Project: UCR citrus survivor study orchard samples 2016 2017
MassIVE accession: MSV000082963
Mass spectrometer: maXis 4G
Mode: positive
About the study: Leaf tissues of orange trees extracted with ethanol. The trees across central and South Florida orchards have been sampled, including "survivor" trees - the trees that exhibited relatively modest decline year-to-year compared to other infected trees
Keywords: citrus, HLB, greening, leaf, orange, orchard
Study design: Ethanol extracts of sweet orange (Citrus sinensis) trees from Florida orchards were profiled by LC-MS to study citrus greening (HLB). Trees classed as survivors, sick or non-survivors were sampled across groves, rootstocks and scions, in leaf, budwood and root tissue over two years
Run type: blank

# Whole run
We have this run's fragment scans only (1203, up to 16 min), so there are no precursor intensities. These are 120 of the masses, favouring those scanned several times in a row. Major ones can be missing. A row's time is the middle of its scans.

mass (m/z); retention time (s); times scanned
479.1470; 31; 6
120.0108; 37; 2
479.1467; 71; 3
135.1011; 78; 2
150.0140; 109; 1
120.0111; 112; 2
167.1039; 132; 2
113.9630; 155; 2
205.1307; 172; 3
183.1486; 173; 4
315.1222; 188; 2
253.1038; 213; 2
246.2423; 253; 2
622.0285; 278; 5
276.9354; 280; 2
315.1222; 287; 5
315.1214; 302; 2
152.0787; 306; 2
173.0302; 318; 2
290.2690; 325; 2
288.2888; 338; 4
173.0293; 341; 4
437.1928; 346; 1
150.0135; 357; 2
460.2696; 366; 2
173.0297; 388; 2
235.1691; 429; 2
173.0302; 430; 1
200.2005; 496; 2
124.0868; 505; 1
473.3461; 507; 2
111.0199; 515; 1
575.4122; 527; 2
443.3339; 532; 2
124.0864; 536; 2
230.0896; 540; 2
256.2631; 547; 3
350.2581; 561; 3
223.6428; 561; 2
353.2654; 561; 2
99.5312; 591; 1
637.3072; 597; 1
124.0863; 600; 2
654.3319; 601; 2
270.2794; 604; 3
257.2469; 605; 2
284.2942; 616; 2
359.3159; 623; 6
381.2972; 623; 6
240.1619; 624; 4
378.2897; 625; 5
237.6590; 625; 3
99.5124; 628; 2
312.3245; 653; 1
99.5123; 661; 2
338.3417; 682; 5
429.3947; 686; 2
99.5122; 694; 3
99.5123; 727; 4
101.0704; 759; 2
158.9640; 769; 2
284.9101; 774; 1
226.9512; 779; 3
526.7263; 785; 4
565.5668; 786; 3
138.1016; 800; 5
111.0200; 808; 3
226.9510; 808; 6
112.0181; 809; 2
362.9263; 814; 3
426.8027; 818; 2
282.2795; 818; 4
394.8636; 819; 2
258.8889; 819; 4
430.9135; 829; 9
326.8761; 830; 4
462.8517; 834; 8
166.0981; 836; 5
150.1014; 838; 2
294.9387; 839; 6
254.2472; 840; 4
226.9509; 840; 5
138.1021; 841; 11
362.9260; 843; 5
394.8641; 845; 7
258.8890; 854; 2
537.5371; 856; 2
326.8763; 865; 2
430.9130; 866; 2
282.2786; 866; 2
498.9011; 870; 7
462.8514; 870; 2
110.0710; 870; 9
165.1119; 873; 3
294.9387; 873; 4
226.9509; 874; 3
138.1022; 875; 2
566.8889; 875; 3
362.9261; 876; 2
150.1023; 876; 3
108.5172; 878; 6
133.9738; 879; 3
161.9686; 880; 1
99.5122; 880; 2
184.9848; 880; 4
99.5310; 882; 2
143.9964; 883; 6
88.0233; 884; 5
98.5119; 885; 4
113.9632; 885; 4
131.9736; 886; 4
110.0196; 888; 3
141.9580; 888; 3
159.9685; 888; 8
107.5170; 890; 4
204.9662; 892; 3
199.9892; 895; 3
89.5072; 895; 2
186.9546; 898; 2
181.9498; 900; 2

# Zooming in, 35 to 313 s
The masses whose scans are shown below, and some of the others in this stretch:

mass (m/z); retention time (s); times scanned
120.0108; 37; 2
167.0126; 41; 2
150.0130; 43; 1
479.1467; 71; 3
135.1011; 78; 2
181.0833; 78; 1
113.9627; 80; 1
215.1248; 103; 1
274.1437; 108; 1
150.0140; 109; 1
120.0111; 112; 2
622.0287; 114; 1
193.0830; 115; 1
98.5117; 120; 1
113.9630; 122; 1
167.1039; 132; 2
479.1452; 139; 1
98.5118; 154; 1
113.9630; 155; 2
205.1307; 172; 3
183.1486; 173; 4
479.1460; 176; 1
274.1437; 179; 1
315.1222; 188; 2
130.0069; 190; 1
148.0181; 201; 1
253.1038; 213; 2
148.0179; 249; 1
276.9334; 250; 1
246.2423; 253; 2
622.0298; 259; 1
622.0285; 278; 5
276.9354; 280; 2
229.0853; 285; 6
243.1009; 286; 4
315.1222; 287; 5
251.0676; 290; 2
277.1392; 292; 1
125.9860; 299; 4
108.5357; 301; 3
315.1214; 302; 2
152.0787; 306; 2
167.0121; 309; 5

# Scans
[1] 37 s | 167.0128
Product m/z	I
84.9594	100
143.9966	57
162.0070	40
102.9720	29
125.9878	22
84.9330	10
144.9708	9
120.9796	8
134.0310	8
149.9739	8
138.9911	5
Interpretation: Reads as inorganic or metal-containing ion.

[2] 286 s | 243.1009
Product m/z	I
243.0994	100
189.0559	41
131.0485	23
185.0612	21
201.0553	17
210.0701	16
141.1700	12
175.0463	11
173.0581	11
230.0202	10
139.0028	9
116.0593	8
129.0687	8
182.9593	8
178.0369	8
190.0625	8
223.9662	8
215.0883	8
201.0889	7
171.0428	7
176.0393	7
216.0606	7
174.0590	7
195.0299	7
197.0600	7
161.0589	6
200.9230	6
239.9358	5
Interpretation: Ion formula C15H15O3+; adduct and structure open.

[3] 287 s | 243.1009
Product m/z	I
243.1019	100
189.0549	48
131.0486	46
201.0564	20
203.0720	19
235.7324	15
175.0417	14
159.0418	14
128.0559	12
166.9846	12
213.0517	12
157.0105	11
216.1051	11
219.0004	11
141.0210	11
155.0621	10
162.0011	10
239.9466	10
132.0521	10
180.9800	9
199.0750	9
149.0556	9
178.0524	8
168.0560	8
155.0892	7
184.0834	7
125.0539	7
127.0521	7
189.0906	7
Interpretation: Ion formula C15H15O3+; adduct and structure open.

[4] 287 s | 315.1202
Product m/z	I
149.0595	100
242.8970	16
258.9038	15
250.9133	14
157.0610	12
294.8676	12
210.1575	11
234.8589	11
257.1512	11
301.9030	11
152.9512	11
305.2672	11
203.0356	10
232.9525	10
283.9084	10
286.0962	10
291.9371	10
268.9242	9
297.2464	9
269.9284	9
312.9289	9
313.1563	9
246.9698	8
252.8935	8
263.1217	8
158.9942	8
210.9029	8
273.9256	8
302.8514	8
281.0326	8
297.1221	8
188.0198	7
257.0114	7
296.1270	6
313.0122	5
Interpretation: Best ion formula, uncertain: C18H19O5+. A better scan would help confirm this. Some main peaks are unassigned, so the spectrum may be mixed.

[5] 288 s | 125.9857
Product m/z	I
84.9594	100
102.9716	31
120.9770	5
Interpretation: Reads as calcium adduct ion (CaC3H4NO2+).

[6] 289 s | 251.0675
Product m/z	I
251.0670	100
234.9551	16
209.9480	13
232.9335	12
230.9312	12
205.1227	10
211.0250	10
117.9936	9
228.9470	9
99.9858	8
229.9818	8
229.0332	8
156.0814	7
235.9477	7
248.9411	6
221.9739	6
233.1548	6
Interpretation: Best ion formula, uncertain: C14H12NaO3+. This ion alone may not settle the call.

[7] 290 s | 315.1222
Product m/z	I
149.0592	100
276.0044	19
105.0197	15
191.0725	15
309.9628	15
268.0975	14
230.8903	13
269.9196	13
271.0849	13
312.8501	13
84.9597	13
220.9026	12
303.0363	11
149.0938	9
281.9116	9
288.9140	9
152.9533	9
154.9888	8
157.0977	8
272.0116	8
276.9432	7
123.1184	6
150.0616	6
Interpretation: Best ion formula, uncertain: C18H19O5+. A better scan would help confirm this. Some main peaks are unassigned, so the spectrum may be mixed.

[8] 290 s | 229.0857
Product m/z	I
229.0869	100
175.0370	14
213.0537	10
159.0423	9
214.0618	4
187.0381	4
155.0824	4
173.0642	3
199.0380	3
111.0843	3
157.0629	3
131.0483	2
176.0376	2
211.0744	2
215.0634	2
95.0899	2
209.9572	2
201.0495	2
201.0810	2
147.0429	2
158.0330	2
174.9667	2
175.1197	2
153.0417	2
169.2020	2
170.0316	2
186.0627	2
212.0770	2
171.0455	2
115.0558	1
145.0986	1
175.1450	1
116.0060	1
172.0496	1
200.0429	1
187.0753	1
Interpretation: Ion formula C14H13O3+; adduct and structure open. A better scan would help confirm this.

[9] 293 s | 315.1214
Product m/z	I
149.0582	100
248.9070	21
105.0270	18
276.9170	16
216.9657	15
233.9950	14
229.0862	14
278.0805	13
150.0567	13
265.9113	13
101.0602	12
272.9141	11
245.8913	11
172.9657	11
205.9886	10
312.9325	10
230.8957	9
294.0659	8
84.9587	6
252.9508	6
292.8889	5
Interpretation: Best ion formula, uncertain: C18H19O5+. A better scan would help confirm this. Some main peaks are unassigned, so the spectrum may be mixed.

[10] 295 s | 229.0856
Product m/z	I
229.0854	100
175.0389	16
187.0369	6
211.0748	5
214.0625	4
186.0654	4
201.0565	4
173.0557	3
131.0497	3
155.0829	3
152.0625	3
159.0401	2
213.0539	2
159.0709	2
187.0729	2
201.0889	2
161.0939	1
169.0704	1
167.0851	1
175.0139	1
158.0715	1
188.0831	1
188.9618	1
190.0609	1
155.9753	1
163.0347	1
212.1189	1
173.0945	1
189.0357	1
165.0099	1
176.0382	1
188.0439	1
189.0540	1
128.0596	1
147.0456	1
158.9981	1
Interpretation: Ion formula C14H13O3+; adduct and structure open. A better scan would help confirm this.
Fragment ions:
- 131.0497 C9H7O+ (loss of C5H6O2)
- 167.0851 C13H11+ (loss of CH2O3)
- 173.0945 C12H13O+ (loss of C2O2)
- 175.0389 C10H7O3+ (loss of C4H6)
- 189.0540 C11H9O3+ (loss of C3H4)
- 201.0889 C13H13O2+ (loss of CO)
- 211.0748 C14H11O2+ (loss of H2O)
- 213.0539 C13H9O3+ (loss of CH4)
- 229.0854 C14H13O3+ precursor
Ranked candidates:
- angenomalin, C=C(C)C1Cc2c(ccc3ccc(=O)oc23)O1 as [M+H]+, p=12%
- 2-prop-1-en-2-yl-2,3-dihydrofuro[2,3-g]chromen-6-one, C=C(C)C1Cc2cc3oc(=O)ccc3cc2O1 as [M+H]+, p=5%
- Marmesin, CC(C)(O)C1Cc2cc3ccc(=O)oc3cc2O1 as [M+H-H2O]+, p=4%
- columbianetin, CC(C)(O)C1Cc2c(ccc3ccc(=O)oc23)O1 as [M+H-H2O]+, p=4%
- not listed, p=75%

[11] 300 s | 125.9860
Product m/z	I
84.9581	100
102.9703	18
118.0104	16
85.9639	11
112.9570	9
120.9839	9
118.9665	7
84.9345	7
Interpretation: Reads as calcium adduct ion (CaC3H4NO2+).

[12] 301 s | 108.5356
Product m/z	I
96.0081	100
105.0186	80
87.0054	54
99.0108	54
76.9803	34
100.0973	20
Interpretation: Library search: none. Formula: undetermined.

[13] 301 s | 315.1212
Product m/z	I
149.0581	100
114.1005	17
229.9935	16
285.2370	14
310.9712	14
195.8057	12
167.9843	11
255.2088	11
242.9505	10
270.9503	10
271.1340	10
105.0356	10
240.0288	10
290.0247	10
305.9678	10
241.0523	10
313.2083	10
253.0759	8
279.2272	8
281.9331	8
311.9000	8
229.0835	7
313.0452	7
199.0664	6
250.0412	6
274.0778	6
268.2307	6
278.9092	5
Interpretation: Ion formula C18H19O5+; adduct and structure open. A better scan would help confirm this. Some main peaks are unassigned, so the spectrum may be mixed.

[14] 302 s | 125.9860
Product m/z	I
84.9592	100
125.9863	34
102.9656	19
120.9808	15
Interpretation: Reads as calcium adduct ion (CaC3H4NO2+).

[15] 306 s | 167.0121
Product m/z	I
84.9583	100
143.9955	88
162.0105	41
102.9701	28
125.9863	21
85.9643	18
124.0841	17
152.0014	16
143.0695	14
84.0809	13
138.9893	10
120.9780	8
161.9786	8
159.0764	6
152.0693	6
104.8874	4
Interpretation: Reads as inorganic or metal-containing ion.

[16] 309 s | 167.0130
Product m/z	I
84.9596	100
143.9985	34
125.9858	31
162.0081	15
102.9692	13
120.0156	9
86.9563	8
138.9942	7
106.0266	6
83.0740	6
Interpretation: Reads as inorganic or metal-containing ion.

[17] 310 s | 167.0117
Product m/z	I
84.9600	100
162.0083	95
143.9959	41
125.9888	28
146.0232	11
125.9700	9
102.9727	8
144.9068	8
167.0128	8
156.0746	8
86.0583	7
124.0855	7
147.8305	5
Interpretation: Reads as inorganic or metal-containing ion.

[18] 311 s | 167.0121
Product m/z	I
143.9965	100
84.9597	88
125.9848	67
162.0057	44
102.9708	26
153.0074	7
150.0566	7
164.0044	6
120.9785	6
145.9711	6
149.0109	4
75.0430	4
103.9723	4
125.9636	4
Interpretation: Reads as inorganic or metal-containing ion.

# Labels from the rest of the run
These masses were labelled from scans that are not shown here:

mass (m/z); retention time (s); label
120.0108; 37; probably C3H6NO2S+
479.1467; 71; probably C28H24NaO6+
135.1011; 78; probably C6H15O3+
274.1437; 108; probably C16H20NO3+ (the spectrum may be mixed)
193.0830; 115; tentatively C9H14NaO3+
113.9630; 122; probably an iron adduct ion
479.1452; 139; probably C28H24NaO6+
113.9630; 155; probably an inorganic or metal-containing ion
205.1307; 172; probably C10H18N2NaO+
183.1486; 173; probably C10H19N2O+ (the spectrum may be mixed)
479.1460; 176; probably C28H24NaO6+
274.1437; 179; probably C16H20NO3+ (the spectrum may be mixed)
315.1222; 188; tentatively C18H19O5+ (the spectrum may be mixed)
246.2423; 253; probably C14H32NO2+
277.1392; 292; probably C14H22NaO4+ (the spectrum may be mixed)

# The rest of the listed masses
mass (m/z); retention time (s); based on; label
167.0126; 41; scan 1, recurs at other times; probably an inorganic or metal-containing ion (perhaps background, or a peak's tail)
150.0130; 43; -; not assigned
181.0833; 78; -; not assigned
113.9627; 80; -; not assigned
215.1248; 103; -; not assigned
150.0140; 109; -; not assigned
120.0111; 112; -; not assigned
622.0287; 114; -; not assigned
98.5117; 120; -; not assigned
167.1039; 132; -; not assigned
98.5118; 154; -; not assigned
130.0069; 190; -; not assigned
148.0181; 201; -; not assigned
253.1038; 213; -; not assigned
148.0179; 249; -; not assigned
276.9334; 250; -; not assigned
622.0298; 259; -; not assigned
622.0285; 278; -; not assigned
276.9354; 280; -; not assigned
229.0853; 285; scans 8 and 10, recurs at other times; probably C14H13O3+ (perhaps background, or a peak's tail)
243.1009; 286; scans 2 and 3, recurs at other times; probably C15H15O3+ (perhaps background, or a peak's tail)
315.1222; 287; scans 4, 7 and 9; tentatively C18H19O5+ (the spectrum may be mixed)
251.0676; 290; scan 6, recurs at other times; tentatively C14H12NaO3+ (perhaps background, or a peak's tail)
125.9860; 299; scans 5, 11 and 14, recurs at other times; probably a calcium adduct ion (perhaps background, or a peak's tail)
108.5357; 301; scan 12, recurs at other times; not assigned (perhaps background, or a peak's tail)
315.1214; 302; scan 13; probably C18H19O5+ (the spectrum may be mixed)
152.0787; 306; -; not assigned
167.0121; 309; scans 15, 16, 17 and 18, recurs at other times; probably an inorganic or metal-containing ion (perhaps background, or a peak's tail)